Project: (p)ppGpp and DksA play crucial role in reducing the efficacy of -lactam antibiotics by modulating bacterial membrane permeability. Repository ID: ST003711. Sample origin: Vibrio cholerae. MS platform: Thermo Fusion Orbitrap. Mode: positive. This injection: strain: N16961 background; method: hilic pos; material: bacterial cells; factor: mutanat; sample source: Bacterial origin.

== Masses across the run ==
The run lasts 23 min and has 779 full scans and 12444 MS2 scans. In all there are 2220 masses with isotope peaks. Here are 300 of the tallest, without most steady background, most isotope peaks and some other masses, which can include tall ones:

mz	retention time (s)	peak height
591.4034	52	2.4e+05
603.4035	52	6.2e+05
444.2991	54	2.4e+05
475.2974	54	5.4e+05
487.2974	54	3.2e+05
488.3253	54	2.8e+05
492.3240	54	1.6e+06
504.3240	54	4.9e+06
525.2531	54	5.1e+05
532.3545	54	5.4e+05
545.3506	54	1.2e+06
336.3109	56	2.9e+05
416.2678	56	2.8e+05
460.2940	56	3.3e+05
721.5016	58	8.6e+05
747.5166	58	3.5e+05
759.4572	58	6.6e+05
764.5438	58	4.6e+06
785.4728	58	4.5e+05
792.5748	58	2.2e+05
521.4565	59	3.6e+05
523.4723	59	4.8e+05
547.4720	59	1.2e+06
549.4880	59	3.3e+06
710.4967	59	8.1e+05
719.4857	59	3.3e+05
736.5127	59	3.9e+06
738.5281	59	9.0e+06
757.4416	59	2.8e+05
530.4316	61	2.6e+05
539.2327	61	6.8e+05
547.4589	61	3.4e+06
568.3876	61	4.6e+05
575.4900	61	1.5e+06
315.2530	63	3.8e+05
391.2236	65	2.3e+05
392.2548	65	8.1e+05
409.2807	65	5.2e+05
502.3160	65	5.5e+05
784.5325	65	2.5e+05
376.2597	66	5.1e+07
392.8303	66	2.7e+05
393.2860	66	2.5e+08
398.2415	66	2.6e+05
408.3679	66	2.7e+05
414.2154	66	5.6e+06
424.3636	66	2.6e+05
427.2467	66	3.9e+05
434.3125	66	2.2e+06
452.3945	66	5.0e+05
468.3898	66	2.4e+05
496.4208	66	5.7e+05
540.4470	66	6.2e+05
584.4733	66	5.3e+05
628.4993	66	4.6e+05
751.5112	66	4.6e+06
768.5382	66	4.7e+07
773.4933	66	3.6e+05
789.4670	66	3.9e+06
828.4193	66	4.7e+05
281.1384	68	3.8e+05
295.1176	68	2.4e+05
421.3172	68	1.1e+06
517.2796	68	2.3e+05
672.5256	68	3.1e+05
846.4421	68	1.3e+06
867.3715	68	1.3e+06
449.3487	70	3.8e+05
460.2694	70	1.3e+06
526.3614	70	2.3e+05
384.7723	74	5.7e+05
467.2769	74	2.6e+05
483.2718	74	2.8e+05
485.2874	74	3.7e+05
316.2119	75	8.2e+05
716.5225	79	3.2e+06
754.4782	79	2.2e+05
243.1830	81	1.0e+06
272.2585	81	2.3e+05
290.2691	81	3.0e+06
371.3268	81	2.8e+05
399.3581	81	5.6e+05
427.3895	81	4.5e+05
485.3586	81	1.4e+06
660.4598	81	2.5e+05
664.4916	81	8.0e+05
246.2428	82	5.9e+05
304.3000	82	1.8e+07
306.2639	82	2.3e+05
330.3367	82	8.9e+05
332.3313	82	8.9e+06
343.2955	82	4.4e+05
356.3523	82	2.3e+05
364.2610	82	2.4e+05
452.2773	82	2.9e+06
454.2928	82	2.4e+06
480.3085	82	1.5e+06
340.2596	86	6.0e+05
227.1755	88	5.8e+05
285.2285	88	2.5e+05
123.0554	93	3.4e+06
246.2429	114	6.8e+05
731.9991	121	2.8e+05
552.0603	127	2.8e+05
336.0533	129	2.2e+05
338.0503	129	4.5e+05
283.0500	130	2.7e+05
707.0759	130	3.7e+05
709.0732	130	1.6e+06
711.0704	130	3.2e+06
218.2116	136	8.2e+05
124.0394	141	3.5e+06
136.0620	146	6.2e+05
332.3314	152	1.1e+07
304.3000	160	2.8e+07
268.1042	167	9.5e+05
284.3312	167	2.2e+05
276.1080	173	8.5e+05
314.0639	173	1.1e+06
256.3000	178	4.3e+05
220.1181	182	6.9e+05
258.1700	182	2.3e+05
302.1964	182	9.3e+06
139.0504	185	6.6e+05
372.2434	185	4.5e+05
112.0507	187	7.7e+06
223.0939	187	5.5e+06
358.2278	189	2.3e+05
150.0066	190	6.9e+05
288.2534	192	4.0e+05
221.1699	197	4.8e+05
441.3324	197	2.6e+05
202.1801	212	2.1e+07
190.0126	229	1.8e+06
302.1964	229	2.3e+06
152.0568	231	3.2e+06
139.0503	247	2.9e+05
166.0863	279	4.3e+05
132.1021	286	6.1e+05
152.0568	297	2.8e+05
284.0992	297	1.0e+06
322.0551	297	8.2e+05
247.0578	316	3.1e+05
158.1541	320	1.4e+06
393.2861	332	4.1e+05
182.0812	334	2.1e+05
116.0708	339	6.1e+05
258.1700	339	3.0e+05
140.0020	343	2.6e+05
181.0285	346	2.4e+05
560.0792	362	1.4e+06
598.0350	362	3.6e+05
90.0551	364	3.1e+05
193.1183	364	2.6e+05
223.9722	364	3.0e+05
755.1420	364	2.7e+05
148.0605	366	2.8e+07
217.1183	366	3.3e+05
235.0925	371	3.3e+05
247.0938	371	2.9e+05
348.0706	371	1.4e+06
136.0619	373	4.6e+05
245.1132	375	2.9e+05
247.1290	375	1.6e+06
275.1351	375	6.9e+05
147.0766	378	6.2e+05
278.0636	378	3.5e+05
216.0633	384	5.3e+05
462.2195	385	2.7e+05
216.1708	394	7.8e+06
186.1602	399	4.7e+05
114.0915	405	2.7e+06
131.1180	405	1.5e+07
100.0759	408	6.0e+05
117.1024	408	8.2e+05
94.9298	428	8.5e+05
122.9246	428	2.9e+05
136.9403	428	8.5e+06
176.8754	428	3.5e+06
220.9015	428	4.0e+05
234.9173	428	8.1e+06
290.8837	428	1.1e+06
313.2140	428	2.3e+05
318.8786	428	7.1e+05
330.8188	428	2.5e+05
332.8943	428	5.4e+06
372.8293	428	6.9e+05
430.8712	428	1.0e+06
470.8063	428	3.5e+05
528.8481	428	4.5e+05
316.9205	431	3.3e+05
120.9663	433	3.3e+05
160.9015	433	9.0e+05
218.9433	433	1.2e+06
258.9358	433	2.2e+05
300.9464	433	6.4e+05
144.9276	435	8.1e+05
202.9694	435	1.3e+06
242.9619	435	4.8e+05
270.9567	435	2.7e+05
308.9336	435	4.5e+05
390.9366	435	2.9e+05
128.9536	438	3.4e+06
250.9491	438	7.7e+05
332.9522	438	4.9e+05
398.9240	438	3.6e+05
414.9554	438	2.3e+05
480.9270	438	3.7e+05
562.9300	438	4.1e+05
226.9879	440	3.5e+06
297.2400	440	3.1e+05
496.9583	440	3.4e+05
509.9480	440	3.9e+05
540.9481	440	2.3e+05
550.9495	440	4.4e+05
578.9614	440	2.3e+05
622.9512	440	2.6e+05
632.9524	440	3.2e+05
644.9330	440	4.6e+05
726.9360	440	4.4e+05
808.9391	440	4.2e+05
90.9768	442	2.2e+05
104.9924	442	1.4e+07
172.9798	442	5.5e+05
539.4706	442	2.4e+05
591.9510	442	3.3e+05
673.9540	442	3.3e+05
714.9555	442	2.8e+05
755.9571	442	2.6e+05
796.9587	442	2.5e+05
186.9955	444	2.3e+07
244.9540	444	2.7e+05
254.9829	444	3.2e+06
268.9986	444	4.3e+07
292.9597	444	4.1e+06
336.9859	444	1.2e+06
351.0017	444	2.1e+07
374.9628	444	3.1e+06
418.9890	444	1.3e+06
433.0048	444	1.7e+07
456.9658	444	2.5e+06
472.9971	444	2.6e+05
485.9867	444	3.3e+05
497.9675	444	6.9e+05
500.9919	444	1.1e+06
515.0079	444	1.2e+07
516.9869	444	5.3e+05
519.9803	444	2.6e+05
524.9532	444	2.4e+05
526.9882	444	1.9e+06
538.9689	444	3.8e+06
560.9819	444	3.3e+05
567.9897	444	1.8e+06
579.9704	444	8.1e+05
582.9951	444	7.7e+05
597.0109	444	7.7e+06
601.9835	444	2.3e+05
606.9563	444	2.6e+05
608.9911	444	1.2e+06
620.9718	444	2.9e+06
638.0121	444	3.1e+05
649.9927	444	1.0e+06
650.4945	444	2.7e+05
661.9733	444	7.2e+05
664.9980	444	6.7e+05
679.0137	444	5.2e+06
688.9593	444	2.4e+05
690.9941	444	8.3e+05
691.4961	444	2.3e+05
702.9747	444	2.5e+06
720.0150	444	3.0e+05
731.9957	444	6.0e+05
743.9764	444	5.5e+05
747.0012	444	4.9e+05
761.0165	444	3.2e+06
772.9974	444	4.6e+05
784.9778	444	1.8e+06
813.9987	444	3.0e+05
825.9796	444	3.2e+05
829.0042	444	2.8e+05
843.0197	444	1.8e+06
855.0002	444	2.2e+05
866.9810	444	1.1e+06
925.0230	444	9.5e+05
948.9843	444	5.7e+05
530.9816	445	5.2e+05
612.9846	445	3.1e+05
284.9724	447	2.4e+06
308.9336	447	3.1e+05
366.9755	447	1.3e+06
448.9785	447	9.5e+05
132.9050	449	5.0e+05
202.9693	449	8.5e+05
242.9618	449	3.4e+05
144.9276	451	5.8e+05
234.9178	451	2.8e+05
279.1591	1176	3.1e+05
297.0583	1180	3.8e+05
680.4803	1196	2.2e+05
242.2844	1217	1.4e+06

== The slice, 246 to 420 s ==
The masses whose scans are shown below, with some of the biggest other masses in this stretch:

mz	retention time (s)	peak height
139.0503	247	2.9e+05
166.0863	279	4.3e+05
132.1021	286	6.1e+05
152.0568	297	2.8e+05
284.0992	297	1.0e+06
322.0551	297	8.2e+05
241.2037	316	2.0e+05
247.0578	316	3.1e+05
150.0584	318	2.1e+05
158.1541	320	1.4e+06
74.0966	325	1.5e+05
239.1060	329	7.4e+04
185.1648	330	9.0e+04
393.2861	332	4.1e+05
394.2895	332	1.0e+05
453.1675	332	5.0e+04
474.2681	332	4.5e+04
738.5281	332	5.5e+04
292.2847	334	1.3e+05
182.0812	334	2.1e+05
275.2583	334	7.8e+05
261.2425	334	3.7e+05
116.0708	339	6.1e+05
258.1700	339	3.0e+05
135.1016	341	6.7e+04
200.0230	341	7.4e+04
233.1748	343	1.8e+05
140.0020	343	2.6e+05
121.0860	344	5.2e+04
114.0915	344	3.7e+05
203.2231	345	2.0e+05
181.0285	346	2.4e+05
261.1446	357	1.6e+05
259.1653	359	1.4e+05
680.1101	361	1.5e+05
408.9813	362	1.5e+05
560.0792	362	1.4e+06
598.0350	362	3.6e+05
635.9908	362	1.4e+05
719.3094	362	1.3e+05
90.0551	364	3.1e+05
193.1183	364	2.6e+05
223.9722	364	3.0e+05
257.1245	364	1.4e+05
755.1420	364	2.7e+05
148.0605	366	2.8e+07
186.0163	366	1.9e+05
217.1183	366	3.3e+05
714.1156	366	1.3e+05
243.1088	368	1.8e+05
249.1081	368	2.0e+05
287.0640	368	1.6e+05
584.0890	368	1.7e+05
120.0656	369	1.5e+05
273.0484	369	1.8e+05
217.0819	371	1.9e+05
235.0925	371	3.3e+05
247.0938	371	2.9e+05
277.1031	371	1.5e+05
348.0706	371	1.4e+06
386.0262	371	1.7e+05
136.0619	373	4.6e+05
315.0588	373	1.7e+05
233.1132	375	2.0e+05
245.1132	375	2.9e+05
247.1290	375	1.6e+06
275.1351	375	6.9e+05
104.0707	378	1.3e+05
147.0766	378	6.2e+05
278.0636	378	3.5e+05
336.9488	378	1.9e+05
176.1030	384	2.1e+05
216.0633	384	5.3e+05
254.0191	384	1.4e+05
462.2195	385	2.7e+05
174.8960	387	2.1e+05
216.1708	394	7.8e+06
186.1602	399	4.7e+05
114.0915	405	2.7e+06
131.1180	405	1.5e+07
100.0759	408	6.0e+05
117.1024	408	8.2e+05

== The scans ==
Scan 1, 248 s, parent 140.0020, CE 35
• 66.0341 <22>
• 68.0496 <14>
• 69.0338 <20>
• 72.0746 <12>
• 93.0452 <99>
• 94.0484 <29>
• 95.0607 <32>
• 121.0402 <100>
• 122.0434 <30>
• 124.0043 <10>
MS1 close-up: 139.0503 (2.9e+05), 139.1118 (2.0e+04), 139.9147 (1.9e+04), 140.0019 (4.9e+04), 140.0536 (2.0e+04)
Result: No formula scored well. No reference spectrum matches.

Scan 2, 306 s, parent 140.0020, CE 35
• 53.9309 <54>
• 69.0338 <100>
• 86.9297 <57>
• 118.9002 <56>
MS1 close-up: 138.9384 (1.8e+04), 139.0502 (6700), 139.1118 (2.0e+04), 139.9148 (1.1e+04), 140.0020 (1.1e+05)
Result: Reads as inorganic or metal-containing ion. Confidence 0.65.

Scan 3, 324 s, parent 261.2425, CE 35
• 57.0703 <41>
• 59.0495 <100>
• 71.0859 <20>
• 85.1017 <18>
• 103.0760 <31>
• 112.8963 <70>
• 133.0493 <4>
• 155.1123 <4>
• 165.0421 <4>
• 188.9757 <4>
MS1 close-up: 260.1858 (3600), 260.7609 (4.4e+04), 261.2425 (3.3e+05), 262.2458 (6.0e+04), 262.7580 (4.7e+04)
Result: Likely formula C15H32O3 ([M+H]+, ion C15H33O3+). Confidence 0.97. Class: Organooxygen compounds.
Candidates for C15H32O3 [M+H]+, with the chance of each: 1-[2-(2-methoxyethoxy)ethoxy]decane, CCCCCCCCCCOCCOCCOC: 0.45; none of these: 0.55

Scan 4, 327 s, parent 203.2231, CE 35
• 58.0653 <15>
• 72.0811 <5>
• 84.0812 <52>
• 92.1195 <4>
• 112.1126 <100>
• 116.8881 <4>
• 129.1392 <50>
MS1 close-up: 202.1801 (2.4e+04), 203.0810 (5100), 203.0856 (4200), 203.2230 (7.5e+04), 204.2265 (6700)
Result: Spermine, C10H26N4, [M+H]+, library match (level 2). SMILES NCCCNCCCCNCCCN. Belongs to Organonitrogen compounds.

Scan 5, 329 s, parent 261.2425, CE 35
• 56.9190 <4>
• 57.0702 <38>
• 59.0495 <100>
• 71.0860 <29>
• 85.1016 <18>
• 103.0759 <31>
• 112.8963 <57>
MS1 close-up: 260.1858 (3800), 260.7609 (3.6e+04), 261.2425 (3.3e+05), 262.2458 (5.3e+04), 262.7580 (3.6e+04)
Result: Likely formula C15H32O3 ([M+H]+, ion C15H33O3+). Confidence 0.97. Class: Organooxygen compounds.
Candidates for C15H32O3 [M+H]+, with the chance of each: 1-[2-(2-methoxyethoxy)ethoxy]decane, CCCCCCCCCCOCCOCCOC: 0.45; none of these: 0.55

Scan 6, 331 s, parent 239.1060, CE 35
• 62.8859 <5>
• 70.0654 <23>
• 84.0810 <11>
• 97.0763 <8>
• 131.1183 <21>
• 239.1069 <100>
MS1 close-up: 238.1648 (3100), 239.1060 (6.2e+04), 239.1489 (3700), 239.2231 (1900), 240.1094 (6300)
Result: [M+H]+ of C8H18N2O4S: 4-(2-Hydroxyethyl)-1-piperazineethanesulfonic acid, O=S(=O)(O)CCN1CCN(CCO)CC1. Confidence 0.93. Class: Diazinanes.
Candidates for C8H18N2O4S [M+H]+, with the chance of each: 4-(2-Hydroxyethyl)-1-piperazineethanesulfonic acid, O=S(=O)(O)CCN1CCN(CCO)CC1: 0.93; none of these: 0.07

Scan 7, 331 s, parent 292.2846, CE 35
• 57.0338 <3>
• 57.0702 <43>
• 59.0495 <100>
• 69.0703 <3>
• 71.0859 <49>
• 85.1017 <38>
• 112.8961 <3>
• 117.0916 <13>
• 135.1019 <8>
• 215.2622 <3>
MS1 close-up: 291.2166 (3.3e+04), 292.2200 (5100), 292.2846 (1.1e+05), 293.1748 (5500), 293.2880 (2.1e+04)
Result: Fragment formulas: 85.1017 C6H13+, 71.0859 C5H11+, 59.0495 C3H7O+, 57.0702 C4H9+. Likely formula C16H34O3 ([M+NH4]+, ion C16H38NO3+). Confidence 0.95.

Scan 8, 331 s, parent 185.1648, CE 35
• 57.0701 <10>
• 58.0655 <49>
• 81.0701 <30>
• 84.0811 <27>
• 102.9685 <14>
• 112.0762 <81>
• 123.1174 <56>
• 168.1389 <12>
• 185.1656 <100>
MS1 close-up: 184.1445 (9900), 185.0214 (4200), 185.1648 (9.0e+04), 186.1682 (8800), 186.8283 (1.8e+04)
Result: Peaks explained: 123.1174 C9H15+, 112.0762 C6H10NO+, 81.0701 C6H9+, 58.0655 C3H8N+. The ion is C10H21N2O+. Confidence 1.00.

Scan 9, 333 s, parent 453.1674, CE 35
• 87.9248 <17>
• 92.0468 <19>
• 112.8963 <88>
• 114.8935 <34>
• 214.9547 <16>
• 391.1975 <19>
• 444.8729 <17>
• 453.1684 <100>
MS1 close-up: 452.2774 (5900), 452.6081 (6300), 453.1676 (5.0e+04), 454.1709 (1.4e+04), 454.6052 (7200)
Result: Best ion formula, uncertain: C24H30KO6+. Another ion of the same compound would help confirm this. Much of the strong signal is not assigned to this ion.

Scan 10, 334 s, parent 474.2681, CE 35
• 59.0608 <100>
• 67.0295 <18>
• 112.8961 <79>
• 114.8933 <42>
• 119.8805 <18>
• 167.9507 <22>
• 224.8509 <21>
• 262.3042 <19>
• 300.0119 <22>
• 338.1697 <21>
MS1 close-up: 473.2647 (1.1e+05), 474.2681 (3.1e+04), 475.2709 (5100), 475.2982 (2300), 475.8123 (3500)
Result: No formula scored well. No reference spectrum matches.

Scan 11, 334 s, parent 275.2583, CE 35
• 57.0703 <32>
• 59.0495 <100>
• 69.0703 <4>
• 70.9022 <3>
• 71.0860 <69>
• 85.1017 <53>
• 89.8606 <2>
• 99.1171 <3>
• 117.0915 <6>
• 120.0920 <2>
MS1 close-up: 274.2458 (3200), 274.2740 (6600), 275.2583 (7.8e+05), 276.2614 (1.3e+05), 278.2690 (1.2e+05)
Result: Fragments: 117.0915 C6H13O2+, 85.1017 C6H13+, 71.0860 C5H11+, 59.0495 C3H7O+, 57.0703 C4H9+. Likely formula C16H34O3 ([M+H]+, ion C16H35O3+). Confidence 0.99.
Candidates for C16H34O3 [M+H]+, with the chance of each: 1-(1-decoxypropan-2-yloxy)propan-2-ol, CCCCCCCCCCOCC(C)OCC(C)O: 0.11; CC(C)CCCC(C)CCOCC(C)OCC(C)O (in silico): 0.08; none of these: 0.81

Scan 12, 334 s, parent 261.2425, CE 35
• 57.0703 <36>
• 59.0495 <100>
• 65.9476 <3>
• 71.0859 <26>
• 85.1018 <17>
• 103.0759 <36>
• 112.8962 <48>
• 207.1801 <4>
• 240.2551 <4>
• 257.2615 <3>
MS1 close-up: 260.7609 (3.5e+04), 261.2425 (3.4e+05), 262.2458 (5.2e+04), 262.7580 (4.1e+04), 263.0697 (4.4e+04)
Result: Assigned product ions: 103.0759 C5H11O2+, 85.1018 C6H13+, 71.0859 C5H11+, 59.0495 C3H7O+, 57.0703 C4H9+. Likely formula C15H32O3 ([M+H]+, ion C15H33O3+). Confidence 0.97. Class: Organooxygen compounds.
Candidates for C15H32O3 [M+H]+, with the chance of each: 1-[2-(2-methoxyethoxy)ethoxy]decane, CCCCCCCCCCOCCOCCOC: 0.45; none of these: 0.55

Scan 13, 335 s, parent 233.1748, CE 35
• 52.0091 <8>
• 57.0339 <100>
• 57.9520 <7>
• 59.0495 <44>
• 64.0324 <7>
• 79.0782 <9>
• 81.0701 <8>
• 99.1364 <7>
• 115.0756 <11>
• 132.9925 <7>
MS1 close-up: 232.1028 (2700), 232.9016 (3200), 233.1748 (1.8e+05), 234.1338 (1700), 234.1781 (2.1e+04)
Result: Peaks explained: 115.0756 C6H11O2+, 81.0701 C6H9+, 59.0495 C3H7O+, 57.0339 C3H5O+. The ion is C12H25O4+. Confidence 0.98.
Candidates, with the chance of each: C=CCOCC(C)OCC(C)OCC(C)O as [M+H]+: 0.05; Tetrapropylene glycol, CC(O)COC(C)COC(C)COC(C)CO as [M+H-H2O]+: 0.05; none of these: 0.90

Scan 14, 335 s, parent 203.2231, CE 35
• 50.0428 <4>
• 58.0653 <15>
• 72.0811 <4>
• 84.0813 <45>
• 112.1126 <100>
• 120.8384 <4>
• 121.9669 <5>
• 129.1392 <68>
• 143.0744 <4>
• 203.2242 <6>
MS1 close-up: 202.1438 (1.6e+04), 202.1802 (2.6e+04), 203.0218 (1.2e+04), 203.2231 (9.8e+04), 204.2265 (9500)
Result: Neutral formula C10H26N4 ([M+H]+); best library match Spermine, SMILES NCCCNCCCCNCCCN. Class: Organonitrogen compounds.

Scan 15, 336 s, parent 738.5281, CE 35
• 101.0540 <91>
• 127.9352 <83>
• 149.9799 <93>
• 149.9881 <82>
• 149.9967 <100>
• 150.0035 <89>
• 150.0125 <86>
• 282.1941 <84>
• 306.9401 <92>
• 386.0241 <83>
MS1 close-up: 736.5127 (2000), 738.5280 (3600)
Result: Peaks explained: 150.0035 C3H4NO6+, 149.9967 C3H5NO4P+. Formula only (level 4): ion C38H77NO10P+; adduct uncertain.

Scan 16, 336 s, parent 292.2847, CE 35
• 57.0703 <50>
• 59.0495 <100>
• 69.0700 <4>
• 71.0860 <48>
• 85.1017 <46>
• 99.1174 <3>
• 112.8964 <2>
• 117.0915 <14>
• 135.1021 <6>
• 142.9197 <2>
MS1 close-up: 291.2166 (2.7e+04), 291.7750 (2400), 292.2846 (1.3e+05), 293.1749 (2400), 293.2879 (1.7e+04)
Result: Peaks explained: 71.0860 C5H11+, 59.0495 C3H7O+, 57.0703 C4H9+. Likely formula C16H34O3 ([M+NH4]+, ion C16H38NO3+). Confidence 0.95.

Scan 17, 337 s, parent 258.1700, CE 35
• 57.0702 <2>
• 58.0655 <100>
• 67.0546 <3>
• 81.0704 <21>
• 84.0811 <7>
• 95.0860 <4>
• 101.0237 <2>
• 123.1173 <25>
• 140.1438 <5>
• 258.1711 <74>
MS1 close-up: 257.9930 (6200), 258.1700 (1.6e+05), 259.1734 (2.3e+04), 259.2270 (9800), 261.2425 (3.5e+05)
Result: The ion is C13H24NO4+. Confidence 1.00.

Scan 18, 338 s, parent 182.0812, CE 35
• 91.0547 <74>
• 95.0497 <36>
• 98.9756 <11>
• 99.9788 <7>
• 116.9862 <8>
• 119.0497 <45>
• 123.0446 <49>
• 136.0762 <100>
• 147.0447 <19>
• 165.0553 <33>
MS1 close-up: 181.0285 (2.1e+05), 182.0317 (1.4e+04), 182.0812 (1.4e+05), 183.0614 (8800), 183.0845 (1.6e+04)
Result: C9H11NO3, seen as [M+H]+. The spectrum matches Tyrosine, NC(Cc1ccc(O)cc1)C(=O)O (MSI level 2). (Carboxylic acids and derivatives)

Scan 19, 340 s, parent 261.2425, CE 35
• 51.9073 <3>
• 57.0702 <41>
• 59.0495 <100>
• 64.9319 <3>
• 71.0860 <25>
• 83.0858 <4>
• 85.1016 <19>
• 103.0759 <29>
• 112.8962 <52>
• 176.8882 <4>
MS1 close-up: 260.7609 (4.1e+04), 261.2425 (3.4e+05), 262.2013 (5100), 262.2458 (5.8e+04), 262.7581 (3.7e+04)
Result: Fragment formulas: 103.0759 C5H11O2+, 85.1016 C6H13+, 71.0860 C5H11+, 59.0495 C3H7O+, 57.0702 C4H9+. Likely formula C15H32O3 ([M+H]+, ion C15H33O3+). Confidence 0.97. Class: Organooxygen compounds.
Candidates for C15H32O3 [M+H]+, with the chance of each: 1-[2-(2-methoxyethoxy)ethoxy]decane, CCCCCCCCCCOCCOCCOC: 0.45; none of these: 0.55

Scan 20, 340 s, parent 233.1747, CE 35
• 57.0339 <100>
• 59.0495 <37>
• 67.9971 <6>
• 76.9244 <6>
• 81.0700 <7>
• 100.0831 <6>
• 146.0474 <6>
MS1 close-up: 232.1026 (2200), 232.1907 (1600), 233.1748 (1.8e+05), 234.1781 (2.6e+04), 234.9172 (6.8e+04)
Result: The ion is C12H25O4+. Confidence 0.98.
Candidates, with the chance of each: C=CCOCC(C)OCC(C)OCC(C)O as [M+H]+: 0.05; Tetrapropylene glycol, CC(O)COC(C)COC(C)COC(C)CO as [M+H-H2O]+: 0.05; none of these: 0.90

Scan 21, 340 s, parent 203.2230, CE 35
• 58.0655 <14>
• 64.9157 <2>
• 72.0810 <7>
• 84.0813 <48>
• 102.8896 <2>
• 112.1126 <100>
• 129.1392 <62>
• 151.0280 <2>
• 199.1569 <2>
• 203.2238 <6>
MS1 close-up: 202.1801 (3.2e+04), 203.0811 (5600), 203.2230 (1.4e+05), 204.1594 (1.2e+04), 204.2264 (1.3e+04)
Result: Putatively Spermine (C10H26N4, [M+H]+): C(CCN)NCCCCNCCCN. Compound class: Organic nitrogen compounds / Organonitrogen compounds.

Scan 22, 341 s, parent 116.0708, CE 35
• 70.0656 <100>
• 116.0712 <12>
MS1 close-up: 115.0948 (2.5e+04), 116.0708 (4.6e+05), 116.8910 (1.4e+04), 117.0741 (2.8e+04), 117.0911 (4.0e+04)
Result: Neutral losses: CH2O2 to 70.0656. Likely formula C5H9NO2 ([M+H]+, ion C5H10NO2+). Confidence 0.73. Class: Carboxylic acids and derivatives. This scan alone may not settle the call.
Candidates for C5H9NO2 [M+H]+, with the chance of each: Proline, O=C(O)C1CCCN1: 0.32; Allylglycine, C=CCC(N)C(=O)O: 0.03; none of these: 0.65

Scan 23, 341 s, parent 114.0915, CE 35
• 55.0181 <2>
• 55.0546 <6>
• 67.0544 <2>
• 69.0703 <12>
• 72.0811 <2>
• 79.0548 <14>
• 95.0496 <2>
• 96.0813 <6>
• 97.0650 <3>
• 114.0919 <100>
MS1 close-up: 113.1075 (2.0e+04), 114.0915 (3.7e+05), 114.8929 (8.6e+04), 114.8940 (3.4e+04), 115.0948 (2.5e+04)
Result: The ion is C6H12NO+. Confidence 1.00.

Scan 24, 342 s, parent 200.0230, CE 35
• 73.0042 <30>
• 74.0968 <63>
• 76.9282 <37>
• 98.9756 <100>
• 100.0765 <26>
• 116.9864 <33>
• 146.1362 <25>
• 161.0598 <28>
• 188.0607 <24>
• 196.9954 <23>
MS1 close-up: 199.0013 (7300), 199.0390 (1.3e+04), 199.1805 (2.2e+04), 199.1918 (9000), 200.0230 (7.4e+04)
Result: Reads as inorganic or metal-containing ion. Confidence 0.80.

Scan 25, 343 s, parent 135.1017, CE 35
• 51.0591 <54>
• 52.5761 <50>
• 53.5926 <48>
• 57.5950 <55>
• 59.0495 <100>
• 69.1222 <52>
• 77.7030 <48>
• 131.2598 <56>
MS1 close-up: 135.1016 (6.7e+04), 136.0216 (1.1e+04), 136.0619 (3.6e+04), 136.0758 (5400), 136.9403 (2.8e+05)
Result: The ion is C6H15O3+. This scan alone may not settle the call. Much of the strong signal is not assigned to this ion.

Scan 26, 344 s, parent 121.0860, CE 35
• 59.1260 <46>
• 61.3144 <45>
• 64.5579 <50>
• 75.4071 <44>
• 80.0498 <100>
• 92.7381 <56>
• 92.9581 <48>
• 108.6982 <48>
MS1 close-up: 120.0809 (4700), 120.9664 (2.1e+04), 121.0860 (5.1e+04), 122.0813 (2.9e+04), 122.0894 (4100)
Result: Best ion formula, uncertain: C5H13O3+. This scan alone may not settle the call. Much of the strong signal is not assigned to this ion.

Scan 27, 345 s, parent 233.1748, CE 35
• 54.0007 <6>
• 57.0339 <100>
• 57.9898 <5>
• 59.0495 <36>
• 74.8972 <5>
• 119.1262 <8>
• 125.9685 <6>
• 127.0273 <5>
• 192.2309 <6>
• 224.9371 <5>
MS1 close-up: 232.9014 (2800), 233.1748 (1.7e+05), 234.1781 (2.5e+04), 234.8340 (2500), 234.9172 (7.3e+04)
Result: Peaks explained: 59.0495 C3H7O+, 57.0339 C3H5O+. Best ion formula, uncertain: C12H25O4+. Confidence 0.73.
Candidates, with the chance of each: CC=COC(C)COCC(C)OCC(C)O as [M+H]+ (in silico): 0.05; Tetrapropylene glycol, CC(O)COC(C)COC(C)COC(C)CO as [M+H-H2O]+: 0.04; 3-[3-(3-prop-2-enoxypropoxy)propoxy]propan-1-ol, C=CCOCCCOCCCOCCCO as [M+H]+: 0.03; none of these: 0.88

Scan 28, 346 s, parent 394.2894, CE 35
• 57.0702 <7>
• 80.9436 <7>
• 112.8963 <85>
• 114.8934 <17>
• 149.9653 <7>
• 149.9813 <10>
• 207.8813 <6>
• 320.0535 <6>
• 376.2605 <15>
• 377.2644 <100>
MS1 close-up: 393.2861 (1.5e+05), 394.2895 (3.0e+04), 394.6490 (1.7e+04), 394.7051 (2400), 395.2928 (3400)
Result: Neutral losses: NH3 to 377.2644. Best ion formula, uncertain: C21H37N4O3+. The selected precursor is its M+1 isotope peak.

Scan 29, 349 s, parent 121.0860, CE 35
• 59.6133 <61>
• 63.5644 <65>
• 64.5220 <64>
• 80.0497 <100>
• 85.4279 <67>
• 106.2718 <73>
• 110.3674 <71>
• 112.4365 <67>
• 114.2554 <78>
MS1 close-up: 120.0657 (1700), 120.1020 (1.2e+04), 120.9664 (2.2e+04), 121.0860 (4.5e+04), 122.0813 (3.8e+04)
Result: Best ion formula, uncertain: C5H13O3+. This scan alone may not settle the call. Much of the strong signal is not assigned to this ion.

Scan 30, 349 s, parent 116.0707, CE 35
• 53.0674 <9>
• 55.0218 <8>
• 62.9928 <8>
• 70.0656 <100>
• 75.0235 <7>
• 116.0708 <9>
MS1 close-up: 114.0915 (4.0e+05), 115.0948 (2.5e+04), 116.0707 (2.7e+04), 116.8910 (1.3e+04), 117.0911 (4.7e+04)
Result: Neutral losses: CH2O2 to 70.0656. Likely formula C5H9NO2 ([M+H]+, ion C5H10NO2+). Confidence 0.83. Class: Carboxylic acids and derivatives.
Candidates for C5H9NO2 [M+H]+, with the chance of each: Proline, O=C(O)C1CCCN1: 0.37; Allylglycine, C=CCC(N)C(=O)O: 0.04; none of these: 0.59

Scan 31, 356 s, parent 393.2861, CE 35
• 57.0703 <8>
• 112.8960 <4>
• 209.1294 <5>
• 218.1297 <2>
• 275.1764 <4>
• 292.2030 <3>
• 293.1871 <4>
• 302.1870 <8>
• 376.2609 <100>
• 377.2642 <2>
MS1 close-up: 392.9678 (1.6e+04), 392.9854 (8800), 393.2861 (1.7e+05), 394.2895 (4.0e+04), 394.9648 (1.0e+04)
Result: Neutral losses: NH3 to 376.2609. Peaks explained: 376.2609 C21H34N3O3+, 293.1871 C16H25N2O3+, 209.1294 C11H17N2O2+, 57.0703 C4H9+. [M+NH4]+ of C21H33N3O3; a weak lead is CC(C)(C)C(=O)Nc1cc(NC(=O)C(C)(C)C)cc(NC(=O)C(C)(C)C)c1 or something close to it. Confidence 0.51. Class: Benzene and substituted derivatives.
Candidates for C21H33N3O3 [M+NH4]+, with the chance of each: CC(C)(C)C(=O)Nc1cc(NC(=O)C(C)(C)C)cc(NC(=O)C(C)(C)C)c1: 0.36; none of these: 0.64

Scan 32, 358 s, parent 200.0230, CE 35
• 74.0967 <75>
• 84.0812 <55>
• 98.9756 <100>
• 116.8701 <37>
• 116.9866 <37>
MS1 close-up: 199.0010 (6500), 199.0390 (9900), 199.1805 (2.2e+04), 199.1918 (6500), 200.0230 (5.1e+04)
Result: Reads as inorganic or metal-containing ion. This scan alone may not settle the call. Confidence 0.78.

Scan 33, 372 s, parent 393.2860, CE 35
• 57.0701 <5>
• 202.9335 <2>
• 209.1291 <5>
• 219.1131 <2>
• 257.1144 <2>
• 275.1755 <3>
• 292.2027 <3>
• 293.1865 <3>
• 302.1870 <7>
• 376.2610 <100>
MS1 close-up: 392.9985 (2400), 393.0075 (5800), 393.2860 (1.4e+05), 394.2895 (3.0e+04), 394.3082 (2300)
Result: Neutral losses: NH3 to 376.2610. Assigned ions: 376.2610 C21H34N3O3+, 209.1291 C11H17N2O2+, 57.0701 C4H9+. [M+NH4]+ of C21H33N3O3; a weak lead is CC(C)(C)C(=O)Nc1cc(NC(=O)C(C)(C)C)cc(NC(=O)C(C)(C)C)c1 or something close to it. Confidence 0.51. Class: Benzene and substituted derivatives.
Candidates for C21H33N3O3 [M+NH4]+, with the chance of each: CC(C)(C)C(=O)Nc1cc(NC(=O)C(C)(C)C)cc(NC(=O)C(C)(C)C)c1: 0.36; none of these: 0.64

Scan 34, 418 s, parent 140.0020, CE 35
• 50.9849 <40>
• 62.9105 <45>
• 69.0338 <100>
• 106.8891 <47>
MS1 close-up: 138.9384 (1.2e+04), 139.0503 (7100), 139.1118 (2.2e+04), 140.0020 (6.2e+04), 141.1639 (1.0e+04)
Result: Reads as inorganic or metal-containing ion. Confidence 0.65.

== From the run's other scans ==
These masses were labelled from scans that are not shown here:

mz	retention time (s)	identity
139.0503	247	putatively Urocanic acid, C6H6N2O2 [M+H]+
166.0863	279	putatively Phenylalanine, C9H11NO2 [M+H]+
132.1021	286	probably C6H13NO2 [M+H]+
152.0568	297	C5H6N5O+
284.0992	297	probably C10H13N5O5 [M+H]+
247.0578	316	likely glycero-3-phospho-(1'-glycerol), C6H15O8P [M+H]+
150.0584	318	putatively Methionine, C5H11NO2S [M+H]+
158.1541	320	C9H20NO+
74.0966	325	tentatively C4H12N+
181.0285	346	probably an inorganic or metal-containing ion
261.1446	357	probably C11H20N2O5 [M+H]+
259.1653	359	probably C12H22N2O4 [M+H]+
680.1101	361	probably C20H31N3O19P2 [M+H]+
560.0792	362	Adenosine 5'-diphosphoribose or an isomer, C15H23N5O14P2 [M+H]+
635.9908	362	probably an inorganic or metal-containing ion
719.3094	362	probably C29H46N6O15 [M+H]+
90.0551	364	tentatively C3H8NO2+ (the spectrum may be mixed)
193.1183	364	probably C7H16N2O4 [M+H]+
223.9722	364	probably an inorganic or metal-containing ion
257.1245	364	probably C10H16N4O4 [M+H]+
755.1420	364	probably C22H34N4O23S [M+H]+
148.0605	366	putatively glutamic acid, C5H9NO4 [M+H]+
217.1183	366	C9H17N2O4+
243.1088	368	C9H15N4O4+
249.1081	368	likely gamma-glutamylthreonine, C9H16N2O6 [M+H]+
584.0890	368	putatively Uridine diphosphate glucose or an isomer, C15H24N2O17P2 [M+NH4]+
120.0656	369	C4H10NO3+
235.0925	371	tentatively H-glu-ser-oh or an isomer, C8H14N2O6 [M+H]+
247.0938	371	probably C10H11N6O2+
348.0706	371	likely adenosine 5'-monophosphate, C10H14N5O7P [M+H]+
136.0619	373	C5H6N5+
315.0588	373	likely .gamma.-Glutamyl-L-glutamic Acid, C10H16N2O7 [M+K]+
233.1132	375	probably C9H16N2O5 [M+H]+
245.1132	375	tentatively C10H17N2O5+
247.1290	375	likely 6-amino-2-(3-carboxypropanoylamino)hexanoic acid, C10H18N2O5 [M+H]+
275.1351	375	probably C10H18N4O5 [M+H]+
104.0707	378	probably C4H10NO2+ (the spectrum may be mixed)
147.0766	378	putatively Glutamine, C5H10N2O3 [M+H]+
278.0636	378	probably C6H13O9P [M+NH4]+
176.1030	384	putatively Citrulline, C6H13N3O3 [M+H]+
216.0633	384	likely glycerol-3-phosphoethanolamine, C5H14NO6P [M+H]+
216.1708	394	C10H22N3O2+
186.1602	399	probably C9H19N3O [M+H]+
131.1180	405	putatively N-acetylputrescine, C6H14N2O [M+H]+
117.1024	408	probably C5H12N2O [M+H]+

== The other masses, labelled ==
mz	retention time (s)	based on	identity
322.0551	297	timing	probably [M+K]+ of the molecule that gives 284.0992 (C10H13N5O5)
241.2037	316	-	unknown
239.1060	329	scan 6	4-(2-Hydroxyethyl)-1-piperazineethanesulfonic acid, C8H18N2O4S [M+H]+, usually a lab contaminant
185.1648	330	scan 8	C10H21N2O+
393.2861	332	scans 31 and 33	tentatively CC(C)(C)C(=O)Nc1cc(NC(=O)C(C)(C)C)cc(NC(=O)C(C)(C)C)c1 or an isomer, C21H33N3O3 [M+NH4]+, usually a lab contaminant
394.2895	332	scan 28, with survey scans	probably an isotope peak of 393.2861
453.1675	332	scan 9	tentatively C24H30KO6+ (the spectrum may be mixed)
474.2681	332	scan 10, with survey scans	probably an isotope peak of 473.2647
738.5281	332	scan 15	C38H77NO10P+
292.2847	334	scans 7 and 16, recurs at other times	probably C16H34O3 [M+NH4]+ (perhaps background, or a peak's tail)
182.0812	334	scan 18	putatively Tyrosine, C9H11NO3 [M+H]+
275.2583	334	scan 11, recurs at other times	probably C16H34O3 [M+H]+ (perhaps background, or a peak's tail)
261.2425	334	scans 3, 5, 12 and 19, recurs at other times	probably C15H32O3 [M+H]+ (perhaps background, or a peak's tail)
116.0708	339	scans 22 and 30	probably C5H9NO2 [M+H]+
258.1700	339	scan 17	C13H24NO4+
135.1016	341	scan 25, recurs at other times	probably C6H15O3+ (the spectrum may be mixed) (perhaps background, or a peak's tail)
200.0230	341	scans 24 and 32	probably an inorganic or metal-containing ion
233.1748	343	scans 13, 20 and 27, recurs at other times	C12H25O4+ (perhaps background, or a peak's tail)
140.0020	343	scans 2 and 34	probably an inorganic or metal-containing ion
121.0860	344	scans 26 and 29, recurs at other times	tentatively C5H13O3+ (the spectrum may be mixed) (perhaps background, or a peak's tail)
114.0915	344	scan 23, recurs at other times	C6H12NO+ (perhaps background, or a peak's tail)
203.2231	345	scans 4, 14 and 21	putatively Spermine, C10H26N4 [M+H]+
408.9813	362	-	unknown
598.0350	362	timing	probably [M+K]+ of the molecule that gives 560.0792 (Adenosine 5'-diphosphoribose or an isomer)
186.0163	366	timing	probably [M+K]+ of the molecule that gives 148.0605 (putatively glutamic acid)
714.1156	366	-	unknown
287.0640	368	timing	probably [M+K]+ of the molecule that gives 249.1081 (likely gamma-glutamylthreonine)
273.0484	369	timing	probably [M+K]+ of the molecule that gives 235.0925 (tentatively H-glu-ser-oh or an isomer)
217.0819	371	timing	probably [M+H-H2O]+ of the molecule that gives 235.0925 (tentatively H-glu-ser-oh or an isomer)
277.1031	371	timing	probably [M+H]+ of the molecule that gives 315.0588 (likely .gamma.-Glutamyl-L-glutamic Acid)
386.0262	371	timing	probably [M+K]+ of the molecule that gives 348.0706 (likely adenosine 5'-monophosphate)
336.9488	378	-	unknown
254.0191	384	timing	probably [M+K]+ of the molecule that gives 216.0633 (likely glycerol-3-phosphoethanolamine)
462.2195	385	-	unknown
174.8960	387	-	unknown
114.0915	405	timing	probably [M+H-NH3]+ of the molecule that gives 131.1180 (putatively N-acetylputrescine)
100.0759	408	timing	probably [M+H-NH3]+ of the molecule that gives 117.1024 (C5H12N2O)

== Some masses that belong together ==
- At 297 s, 2 masses probably come from one molecule, C10H13N5O5: 284.0992 [M+H]+ and 322.0551 [M+K]+.
- At 362 s, 2 masses probably come from one molecule, Adenosine 5'-diphosphoribose or an isomer (C15H23N5O14P2): 560.0792 [M+H]+ and 598.0350 [M+K]+.
- At 366 s, 2 masses probably come from one molecule, putatively glutamic acid (C5H9NO4): 148.0605 [M+H]+ and 186.0163 [M+K]+.
- At 368 s, 2 masses probably come from one molecule, likely gamma-glutamylthreonine (C9H16N2O6): 249.1081 [M+H]+ and 287.0640 [M+K]+.
- At 371 s, 2 masses probably come from one molecule, likely adenosine 5'-monophosphate (C10H14N5O7P): 348.0706 [M+H]+ and 386.0262 [M+K]+.
- At 371 s, 3 masses probably come from one molecule, tentatively H-glu-ser-oh or an isomer (C8H14N2O6): 235.0925 [M+H]+, 273.0484 [M+K]+ and 217.0819 [M+H-H2O]+.
- At 373 s, 2 masses probably come from one molecule, likely .gamma.-Glutamyl-L-glutamic Acid (C10H16N2O7): 315.0588 [M+K]+ and 277.1031 [M+H]+.
- At 384 s, 2 masses probably come from one molecule, likely glycerol-3-phosphoethanolamine (C5H14NO6P): 216.0633 [M+H]+ and 254.0191 [M+K]+.
- At 405 s, 2 masses probably come from one molecule, putatively N-acetylputrescine (C6H14N2O): 131.1180 [M+H]+ and 114.0915 [M+H-NH3]+.
- At 408 s, 2 masses probably come from one molecule, C5H12N2O: 117.1024 [M+H]+ and 100.0759 [M+H-NH3]+.